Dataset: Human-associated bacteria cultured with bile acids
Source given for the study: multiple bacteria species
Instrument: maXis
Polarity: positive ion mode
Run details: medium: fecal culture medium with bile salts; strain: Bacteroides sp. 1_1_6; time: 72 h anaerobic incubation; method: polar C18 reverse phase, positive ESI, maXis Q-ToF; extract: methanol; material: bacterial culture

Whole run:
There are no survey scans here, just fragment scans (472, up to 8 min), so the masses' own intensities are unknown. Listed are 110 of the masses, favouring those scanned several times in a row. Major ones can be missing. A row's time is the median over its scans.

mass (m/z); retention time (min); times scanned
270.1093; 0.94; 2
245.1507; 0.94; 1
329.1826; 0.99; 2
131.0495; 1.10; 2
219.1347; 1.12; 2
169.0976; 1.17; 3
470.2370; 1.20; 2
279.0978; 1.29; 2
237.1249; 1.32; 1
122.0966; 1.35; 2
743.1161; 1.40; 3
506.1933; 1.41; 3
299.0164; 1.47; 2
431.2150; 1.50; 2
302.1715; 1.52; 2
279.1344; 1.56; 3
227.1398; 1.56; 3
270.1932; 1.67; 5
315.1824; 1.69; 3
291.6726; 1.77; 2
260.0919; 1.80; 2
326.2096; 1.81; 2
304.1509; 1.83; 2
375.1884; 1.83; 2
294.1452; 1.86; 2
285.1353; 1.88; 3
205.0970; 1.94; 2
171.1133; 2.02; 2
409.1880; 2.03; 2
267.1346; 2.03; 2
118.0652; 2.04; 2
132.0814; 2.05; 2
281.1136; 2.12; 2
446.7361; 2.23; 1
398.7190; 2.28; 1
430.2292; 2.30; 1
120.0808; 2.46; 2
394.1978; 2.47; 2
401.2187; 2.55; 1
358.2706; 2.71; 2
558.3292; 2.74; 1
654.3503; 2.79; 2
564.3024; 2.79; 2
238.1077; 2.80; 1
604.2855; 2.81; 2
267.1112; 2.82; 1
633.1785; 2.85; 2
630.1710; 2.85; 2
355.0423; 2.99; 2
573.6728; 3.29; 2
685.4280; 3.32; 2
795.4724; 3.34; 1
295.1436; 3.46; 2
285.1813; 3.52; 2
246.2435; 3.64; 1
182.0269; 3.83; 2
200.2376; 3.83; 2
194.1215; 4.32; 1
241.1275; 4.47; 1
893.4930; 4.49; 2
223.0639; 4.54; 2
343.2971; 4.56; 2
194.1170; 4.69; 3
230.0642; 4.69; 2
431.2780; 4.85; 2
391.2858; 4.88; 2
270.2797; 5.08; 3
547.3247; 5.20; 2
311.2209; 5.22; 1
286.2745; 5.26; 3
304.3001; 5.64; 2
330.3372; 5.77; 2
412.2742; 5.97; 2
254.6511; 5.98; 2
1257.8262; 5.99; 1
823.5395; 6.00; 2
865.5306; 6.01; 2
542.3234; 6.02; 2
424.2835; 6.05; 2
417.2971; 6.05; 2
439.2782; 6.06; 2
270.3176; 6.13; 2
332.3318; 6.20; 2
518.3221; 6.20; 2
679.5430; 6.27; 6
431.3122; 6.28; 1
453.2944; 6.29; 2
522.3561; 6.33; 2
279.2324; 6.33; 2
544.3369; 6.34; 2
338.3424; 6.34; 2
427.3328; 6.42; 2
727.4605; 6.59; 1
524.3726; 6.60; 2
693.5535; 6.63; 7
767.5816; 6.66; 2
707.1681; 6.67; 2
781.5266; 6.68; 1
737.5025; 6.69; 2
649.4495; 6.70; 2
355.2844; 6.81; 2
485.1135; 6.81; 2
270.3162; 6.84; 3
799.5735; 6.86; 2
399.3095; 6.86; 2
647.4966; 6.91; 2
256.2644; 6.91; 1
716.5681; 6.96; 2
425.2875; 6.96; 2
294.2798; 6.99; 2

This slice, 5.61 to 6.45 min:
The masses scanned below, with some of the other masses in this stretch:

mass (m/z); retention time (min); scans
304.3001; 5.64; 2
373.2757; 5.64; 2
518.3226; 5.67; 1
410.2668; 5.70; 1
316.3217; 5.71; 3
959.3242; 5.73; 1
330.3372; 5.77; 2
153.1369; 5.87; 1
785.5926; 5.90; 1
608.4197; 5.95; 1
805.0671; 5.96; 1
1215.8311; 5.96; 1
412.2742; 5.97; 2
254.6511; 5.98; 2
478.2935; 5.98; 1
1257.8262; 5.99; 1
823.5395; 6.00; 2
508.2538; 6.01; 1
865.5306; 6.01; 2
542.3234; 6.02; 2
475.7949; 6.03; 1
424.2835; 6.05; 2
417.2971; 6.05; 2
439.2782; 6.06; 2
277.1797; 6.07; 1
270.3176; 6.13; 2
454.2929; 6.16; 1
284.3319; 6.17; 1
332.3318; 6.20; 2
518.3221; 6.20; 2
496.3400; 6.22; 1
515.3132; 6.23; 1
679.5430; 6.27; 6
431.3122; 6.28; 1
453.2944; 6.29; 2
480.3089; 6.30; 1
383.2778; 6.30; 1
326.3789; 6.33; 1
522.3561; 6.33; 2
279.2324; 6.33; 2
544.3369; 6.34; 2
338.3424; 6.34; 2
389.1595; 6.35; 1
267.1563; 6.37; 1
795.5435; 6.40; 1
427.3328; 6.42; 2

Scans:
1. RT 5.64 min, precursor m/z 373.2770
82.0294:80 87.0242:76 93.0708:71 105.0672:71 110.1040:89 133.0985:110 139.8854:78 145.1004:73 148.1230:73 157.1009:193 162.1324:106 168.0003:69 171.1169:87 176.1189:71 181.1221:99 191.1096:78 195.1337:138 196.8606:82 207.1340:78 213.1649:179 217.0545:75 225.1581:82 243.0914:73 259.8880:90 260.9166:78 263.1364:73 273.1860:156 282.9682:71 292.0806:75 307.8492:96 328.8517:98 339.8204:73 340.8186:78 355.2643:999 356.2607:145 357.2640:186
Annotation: Small ions: 171.1169 C13H15+, 157.1009 C12H13+, 145.1004 C11H13+, 93.0708 C7H9+, 82.0294 C4H4NO+. Tentative formulas, best first: C21H41O3S+ 0.36.

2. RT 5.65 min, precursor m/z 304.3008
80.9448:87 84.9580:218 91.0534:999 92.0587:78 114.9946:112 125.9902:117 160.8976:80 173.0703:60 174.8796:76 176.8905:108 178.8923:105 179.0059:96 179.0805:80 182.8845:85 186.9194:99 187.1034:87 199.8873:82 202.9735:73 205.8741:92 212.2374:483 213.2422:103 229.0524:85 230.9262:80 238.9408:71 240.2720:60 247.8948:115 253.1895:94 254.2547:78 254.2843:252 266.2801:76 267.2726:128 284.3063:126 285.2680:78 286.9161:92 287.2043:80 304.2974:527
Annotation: Small ions: 91.0534 C7H7+. Possible markers: 91.0534 (benzyl or tropylium). Tentative formulas, best first: C21H38N+ 0.20.

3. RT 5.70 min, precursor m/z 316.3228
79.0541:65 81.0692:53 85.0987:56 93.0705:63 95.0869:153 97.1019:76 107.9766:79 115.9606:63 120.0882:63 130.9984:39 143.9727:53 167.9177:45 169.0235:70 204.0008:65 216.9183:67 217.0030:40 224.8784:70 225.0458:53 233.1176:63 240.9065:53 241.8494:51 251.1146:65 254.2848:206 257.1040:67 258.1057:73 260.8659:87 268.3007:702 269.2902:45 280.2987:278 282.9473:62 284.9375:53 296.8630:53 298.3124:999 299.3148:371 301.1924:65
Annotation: Composition C19H42NO2+; not identified further. A better scan would help confirm this.

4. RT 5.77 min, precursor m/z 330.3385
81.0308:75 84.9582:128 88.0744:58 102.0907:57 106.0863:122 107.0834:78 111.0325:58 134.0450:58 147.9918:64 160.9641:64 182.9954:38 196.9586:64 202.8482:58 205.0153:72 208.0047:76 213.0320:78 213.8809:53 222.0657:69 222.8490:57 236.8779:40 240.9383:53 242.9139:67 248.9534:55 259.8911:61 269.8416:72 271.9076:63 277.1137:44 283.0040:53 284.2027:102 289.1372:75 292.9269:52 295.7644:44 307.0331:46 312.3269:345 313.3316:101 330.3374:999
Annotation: Ion formula probably C20H44NO2+. A better scan would help confirm this.

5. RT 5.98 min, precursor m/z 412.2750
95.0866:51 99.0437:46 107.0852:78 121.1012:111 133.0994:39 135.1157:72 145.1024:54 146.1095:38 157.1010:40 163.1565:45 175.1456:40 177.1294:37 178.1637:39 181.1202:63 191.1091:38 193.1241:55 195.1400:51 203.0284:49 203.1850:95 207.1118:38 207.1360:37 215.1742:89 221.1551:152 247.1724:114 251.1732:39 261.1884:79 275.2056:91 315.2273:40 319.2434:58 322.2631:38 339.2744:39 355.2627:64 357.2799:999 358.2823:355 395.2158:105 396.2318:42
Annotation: Small ions: 121.1012 C9H13+, 107.0852 C8H11+.

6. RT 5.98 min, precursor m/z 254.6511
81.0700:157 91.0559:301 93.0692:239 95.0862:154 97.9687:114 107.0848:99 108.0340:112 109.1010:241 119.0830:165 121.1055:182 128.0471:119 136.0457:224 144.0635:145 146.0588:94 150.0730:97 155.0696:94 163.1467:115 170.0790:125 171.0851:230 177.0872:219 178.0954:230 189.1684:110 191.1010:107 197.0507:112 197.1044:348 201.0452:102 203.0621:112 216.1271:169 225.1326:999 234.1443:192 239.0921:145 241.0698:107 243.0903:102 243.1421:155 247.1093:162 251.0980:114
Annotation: Unknown.

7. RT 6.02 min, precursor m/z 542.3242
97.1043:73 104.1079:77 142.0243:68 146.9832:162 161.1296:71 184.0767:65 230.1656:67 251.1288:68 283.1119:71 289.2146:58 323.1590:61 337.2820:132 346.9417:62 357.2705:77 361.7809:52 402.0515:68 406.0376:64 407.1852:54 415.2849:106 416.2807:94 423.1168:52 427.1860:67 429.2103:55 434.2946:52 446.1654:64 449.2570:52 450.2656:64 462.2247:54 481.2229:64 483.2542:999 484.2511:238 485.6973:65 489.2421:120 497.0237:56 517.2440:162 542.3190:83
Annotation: Ion formula probably C28H49NO7P+.

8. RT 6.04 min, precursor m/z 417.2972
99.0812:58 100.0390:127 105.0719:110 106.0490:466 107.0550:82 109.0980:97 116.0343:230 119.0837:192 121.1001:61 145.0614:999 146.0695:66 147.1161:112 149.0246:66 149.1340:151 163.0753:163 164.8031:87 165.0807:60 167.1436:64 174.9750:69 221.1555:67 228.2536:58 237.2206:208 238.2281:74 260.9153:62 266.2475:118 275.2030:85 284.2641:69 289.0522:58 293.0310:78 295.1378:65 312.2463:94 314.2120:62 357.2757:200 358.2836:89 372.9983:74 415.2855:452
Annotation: C21H41N2O6+; most likely C21H40N2O6 as [M+H]+. No structure assigned. A better scan would help confirm this. (p = 0.71).
Fragment ions:
  m/z 357.2757 C19H37N2O4+
  m/z 314.2120 C20H28NO2+
  m/z 266.2475 C17H32NO+
  m/z 237.2206 C16H29O+
  m/z 167.1436 C11H19O+
  m/z 163.0753 C10H11O2+
  m/z 147.1161 C11H15+
  m/z 145.0614 C5H9N2O3+
  m/z 116.0343 C4H6NO3+
  m/z 106.0490 C3H8NO3+
  m/z 100.0390 C4H6NO2+
  m/z 99.0812 C6H11O+

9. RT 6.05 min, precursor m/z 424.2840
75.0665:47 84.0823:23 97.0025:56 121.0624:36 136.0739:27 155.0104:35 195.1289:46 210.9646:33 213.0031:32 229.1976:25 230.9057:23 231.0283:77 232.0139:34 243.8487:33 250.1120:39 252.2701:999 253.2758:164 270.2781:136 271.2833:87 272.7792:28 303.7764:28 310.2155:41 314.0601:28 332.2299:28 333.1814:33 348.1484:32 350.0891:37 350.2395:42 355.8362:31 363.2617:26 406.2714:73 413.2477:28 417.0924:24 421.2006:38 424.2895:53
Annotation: Ion formula probably C20H43NO6P+. A better scan would help confirm this.

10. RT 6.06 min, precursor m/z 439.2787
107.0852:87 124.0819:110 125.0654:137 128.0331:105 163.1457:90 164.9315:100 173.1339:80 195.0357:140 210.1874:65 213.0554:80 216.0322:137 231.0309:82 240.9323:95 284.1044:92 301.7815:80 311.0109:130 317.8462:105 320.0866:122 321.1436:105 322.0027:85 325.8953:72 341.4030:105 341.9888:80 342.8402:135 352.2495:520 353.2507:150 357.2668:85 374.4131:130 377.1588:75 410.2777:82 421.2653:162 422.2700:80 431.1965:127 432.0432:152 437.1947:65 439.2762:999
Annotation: Elutes with scan 8, and together they fit one molecule, C21H40N2O6, as [M+H]+ there and [M+Na]+ here. So this ion is probably C21H40N2NaO6+.

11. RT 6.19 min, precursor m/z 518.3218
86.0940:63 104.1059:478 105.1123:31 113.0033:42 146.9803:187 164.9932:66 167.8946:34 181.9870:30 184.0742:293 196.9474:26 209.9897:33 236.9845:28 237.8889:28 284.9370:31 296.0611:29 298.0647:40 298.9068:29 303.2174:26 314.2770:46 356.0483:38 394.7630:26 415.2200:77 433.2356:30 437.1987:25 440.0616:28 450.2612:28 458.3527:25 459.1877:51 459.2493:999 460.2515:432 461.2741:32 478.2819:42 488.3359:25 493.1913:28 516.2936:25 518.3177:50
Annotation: Probably LPC 16:0, C24H50NO7P, as [M+Na]+. A better scan would help confirm this. (p = 0.70).
Fragment ions:
  m/z 518.3177 C24H50NNaO7P+ precursor
  m/z 459.2493 C21H41NaO7P+
  m/z 415.2200 C19H37NaO6P+
  m/z 164.9932 C2H7NaO5P+

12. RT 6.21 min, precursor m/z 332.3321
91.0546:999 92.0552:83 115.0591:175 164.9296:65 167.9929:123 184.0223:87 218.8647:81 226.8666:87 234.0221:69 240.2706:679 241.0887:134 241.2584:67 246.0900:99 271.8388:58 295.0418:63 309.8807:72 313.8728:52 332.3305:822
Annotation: Likely Benzyl-dimethyl-tetradecylammonium, CCCCCCCCCCCCCC[N+](C)(C)Cc1ccccc1 or a close isomer (C23H42N, [M]+).

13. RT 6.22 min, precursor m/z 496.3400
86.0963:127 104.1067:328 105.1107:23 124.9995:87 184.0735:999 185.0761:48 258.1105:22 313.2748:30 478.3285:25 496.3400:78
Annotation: Appears at about the same time as scan 11, and the two masses fit one molecule, C24H50NO7P, as [M+Na]+ there and [M+H]+ here. Fragments are those of a lysophosphatidylcholine. Mass fits LPC 16:0, C24H50NO7P, as [M+H]+.
Fragment ions:
  m/z 496.3400 C24H51NO7P+ precursor
  m/z 184.0735 C5H15NO4P+
  m/z 124.9995 C2H6O4P+
  m/z 104.1067 C5H14NO+
  m/z 86.0963 C5H12N+

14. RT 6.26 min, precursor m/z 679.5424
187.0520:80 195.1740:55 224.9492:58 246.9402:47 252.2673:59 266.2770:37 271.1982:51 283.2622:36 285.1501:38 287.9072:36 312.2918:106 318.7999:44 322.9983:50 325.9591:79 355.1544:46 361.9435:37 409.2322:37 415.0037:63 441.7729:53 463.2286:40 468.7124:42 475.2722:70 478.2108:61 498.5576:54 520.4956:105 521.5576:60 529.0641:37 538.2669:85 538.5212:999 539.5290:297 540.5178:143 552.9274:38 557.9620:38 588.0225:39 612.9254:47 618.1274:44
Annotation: Tentatively the lipid PE-Cer 34:0;O3 (C36H75N2O7P, [M+H]+). A better scan would help confirm this. (p = 0.57).
Fragment ions:
  m/z 538.5212 C34H68NO3+
  m/z 252.2673 C17H34N+
  m/z 195.1740 C13H23O+
  m/z 187.0520 C8H12O3P+

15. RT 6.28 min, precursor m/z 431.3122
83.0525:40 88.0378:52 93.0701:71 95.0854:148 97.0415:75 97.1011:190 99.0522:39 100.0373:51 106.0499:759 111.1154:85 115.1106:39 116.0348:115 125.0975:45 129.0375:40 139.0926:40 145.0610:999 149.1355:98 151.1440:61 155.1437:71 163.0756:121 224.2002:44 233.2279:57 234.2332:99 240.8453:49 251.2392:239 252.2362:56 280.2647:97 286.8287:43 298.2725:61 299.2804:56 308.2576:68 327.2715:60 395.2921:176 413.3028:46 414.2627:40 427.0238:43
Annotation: [M+H]+ of C22H42N2O6; a weak lead is N-3-hydroxy-13-methyl-hexadecanoyl glycyl-serine, CC(C)CCCCCCCCCCCC(O)CC(=O)NCC(=O)NC(CO)C(=O)O or something close to it. (p = 0.60).
Fragment ions:
  m/z 413.3028 C22H41N2O5+
  m/z 395.2921 C22H39N2O4+
  m/z 308.2576 C19H34NO2+
  m/z 298.2725 C18H36NO2+
  m/z 280.2647 C18H34NO+
  m/z 224.2002 C14H26NO+
  m/z 163.0756 C10H11O2+
  m/z 155.1437 C10H19O+
  m/z 145.0610 C5H9N2O3+
  m/z 116.0348 C4H6NO3+
  m/z 106.0499 C3H8NO3+
  m/z 97.1011 C7H13+
  m/z 95.0854 C7H11+
  m/z 93.0701 C7H9+

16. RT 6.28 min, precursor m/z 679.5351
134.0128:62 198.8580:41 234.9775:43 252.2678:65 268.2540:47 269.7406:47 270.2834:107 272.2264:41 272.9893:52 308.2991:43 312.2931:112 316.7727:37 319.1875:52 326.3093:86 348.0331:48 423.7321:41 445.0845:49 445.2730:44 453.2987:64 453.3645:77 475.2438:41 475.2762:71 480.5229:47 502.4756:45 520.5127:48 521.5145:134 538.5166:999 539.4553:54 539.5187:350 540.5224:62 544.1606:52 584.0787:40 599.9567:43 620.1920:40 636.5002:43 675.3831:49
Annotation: Tentatively the lipid PE-Cer 34:0;O3 (C36H75N2O7P, [M+H]+). A better scan would help confirm this. (p = 0.55).
Fragment ions:
  m/z 539.4553 C28H64N2O5P+
  m/z 538.5166 C34H68NO3+
  m/z 453.2987 C22H46O7P+
  m/z 252.2678 C17H34N+

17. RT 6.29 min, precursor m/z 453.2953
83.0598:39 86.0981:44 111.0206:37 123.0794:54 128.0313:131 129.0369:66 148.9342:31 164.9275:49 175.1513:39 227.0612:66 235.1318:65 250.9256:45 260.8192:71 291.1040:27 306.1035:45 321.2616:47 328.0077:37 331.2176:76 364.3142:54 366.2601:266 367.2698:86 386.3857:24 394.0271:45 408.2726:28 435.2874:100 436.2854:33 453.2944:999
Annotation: Appears at about the same time as scan 15, and together they fit one molecule, C22H42N2O6, as [M+H]+ there and [M+Na]+ here. So this ion is probably C22H42N2NaO6+.

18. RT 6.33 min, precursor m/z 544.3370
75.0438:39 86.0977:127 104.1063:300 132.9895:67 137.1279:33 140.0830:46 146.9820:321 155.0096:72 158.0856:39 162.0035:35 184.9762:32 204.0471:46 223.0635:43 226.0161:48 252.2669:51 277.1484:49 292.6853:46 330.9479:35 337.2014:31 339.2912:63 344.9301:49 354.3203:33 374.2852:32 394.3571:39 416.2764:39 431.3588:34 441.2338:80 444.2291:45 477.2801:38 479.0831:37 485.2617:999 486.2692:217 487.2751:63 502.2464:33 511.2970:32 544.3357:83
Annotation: Tentatively the lipid LPC 18:1 (C26H52NO7P, [M+Na]+). (p = 0.58).
Fragment ions:
  m/z 544.3357 C26H52NNaO7P+ precursor
  m/z 485.2617 C23H43NaO7P+
  m/z 146.9820 C2H5NaO4P+
  m/z 104.1063 C5H14NO+

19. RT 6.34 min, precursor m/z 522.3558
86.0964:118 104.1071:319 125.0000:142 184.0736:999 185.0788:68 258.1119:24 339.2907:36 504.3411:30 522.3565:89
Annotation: Elutes with scan 18, and the two masses fit one molecule, C26H52NO7P, as [M+Na]+ there and [M+H]+ here. Level 3: LPC 18:1 | C26H52NO7P | [M+H]+.
Fragment ions:
  m/z 522.3565 C26H53NO7P+ precursor
  m/z 184.0736 C5H15NO4P+
  m/z 125.0000 C2H6O4P+
  m/z 104.1071 C5H14NO+
  m/z 86.0964 C5H12N+

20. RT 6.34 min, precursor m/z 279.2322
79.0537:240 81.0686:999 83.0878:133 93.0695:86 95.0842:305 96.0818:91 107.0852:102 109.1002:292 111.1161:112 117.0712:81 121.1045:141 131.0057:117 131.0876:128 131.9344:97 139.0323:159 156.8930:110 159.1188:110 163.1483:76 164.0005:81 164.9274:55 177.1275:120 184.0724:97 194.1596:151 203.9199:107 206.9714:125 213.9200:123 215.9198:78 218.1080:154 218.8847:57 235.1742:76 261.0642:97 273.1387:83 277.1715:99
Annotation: Composition C18H31O2+; not identified further.

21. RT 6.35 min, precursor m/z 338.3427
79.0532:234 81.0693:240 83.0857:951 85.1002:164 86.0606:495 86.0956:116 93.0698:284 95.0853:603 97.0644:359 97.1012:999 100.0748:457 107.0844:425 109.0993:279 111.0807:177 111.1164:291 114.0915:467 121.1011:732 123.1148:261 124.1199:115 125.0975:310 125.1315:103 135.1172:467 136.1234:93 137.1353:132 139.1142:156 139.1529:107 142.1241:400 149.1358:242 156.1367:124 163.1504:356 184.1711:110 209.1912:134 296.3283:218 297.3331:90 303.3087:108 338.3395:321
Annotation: C22H44NO+; most likely C22H43NO as [M+H]+. No structure assigned. (p = 0.94).
Fragment ions:
  m/z 338.3395 C22H44NO+ precursor
  m/z 209.1912 C14H25O+
  m/z 135.1172 C10H15+
  m/z 125.1315 C9H17+
  m/z 121.1011 C9H13+
  m/z 114.0915 C6H12NO+
  m/z 111.1164 C8H15+
  m/z 111.0807 C7H11O+
  m/z 100.0748 C5H10NO+
  m/z 97.1012 C7H13+
  m/z 97.0644 C6H9O+
  m/z 95.0853 C7H11+
  m/z 93.0698 C7H9+
  m/z 86.0956 C5H12N+
  m/z 86.0606 C4H8NO+
  m/z 85.1002 C6H13+
  m/z 83.0857 C6H11+
  m/z 81.0693 C6H9+

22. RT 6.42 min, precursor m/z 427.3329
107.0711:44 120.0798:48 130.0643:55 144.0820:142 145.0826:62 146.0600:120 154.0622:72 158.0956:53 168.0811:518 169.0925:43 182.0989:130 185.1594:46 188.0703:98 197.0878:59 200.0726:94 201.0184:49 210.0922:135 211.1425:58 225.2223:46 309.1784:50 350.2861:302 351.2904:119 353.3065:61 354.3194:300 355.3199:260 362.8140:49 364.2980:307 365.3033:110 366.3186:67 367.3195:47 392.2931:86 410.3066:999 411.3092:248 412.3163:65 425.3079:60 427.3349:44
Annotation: C27H43N2O2+; most likely C27H42N2O2 as [M+H]+. No structure assigned. (p = 0.89).
Fragment ions:
  m/z 427.3349 C27H43N2O2+ precursor
  m/z 410.3066 C27H40NO2+
  m/z 392.2931 C27H38NO+
  m/z 364.2980 C26H38N+
  m/z 350.2861 C25H36N+
  m/z 225.2223 C15H29O+
  m/z 210.0922 C14H12NO+
  m/z 188.0703 C11H10NO2+
  m/z 168.0811 C12H10N+
  m/z 158.0956 C11H12N+
  m/z 146.0600 C9H8NO+
  m/z 130.0643 C9H8N+
  m/z 120.0798 C8H10N+
Structure candidates for C27H42N2O2 [M+H]+, most likely first:
  0.21 CCCCCCCCCCCCCCCC1NC(C(=O)O)Cc2c1[nH]c1ccccc21 (in silico)
  0.79 other

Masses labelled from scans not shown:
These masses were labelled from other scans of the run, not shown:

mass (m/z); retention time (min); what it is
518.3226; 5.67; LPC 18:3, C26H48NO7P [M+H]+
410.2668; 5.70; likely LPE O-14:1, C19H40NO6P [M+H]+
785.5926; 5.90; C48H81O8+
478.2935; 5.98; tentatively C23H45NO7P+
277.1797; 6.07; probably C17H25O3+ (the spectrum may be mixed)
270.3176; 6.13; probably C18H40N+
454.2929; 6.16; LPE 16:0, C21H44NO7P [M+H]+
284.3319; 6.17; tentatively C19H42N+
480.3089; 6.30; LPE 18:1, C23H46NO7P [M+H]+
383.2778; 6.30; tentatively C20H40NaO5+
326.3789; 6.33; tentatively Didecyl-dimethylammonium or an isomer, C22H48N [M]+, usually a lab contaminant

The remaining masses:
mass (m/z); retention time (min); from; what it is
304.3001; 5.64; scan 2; unlabelled
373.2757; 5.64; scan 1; unlabelled
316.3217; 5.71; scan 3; probably C19H42NO2+
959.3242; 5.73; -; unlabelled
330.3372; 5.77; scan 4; tentatively C20H44NO2+
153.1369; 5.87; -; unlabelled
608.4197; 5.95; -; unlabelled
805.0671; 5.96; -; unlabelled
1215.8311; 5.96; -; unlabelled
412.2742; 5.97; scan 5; unlabelled
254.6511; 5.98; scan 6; unlabelled
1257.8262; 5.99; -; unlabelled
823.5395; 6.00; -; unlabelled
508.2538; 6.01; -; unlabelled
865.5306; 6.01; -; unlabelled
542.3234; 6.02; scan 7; tentatively C28H49NO7P+
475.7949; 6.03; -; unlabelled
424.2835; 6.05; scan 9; tentatively C20H43NO6P+
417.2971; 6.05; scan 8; probably C21H40N2O6 [M+H]+
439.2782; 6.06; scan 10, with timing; probably [M+Na]+ of the molecule that gives 417.2971 (C21H40N2O6)
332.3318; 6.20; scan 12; likely Benzyl-dimethyl-tetradecylammonium or an isomer, C23H42N [M]+, usually a lab contaminant
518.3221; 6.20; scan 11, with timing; probably [M+Na]+ of the molecule that gives 496.3400 (LPC 16:0)
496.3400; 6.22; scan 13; LPC 16:0, C24H50NO7P [M+H]+
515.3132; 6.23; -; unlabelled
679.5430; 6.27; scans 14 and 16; tentatively PE-Cer 34:0;O3, C36H75N2O7P [M+H]+
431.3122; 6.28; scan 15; tentatively N-3-hydroxy-13-methyl-hexadecanoyl glycyl-serine or an isomer, C22H42N2O6 [M+H]+
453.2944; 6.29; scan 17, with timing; probably [M+Na]+ of the molecule that gives 431.3122 (C22H42N2O6)
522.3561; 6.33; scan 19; LPC 18:1, C26H52NO7P [M+H]+
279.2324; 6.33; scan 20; probably C18H31O2+
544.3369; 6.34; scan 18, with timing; probably [M+Na]+ of the molecule that gives 522.3561 (LPC 18:1)
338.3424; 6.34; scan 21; probably C22H43NO [M+H]+
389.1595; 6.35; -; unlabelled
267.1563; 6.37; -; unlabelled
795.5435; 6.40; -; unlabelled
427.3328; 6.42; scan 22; probably C27H42N2O2 [M+H]+

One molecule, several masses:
- At 6.05 min, 2 masses probably come from one molecule, C21H40N2O6: 417.2971 [M+H]+ and 439.2782 [M+Na]+.
- At 6.22 min, 2 masses probably come from one molecule, LPC 16:0 (C24H50NO7P): 496.3400 [M+H]+ and 518.3221 [M+Na]+.
- At 6.28 min, 2 masses probably come from one molecule, tentatively N-3-hydroxy-13-methyl-hexadecanoyl glycyl-serine or an isomer (C22H42N2O6): 431.3122 [M+H]+ and 453.2944 [M+Na]+.
- At 6.33 min, 2 masses probably come from one molecule, LPC 18:1 (C26H52NO7P): 522.3561 [M+H]+ and 544.3369 [M+Na]+.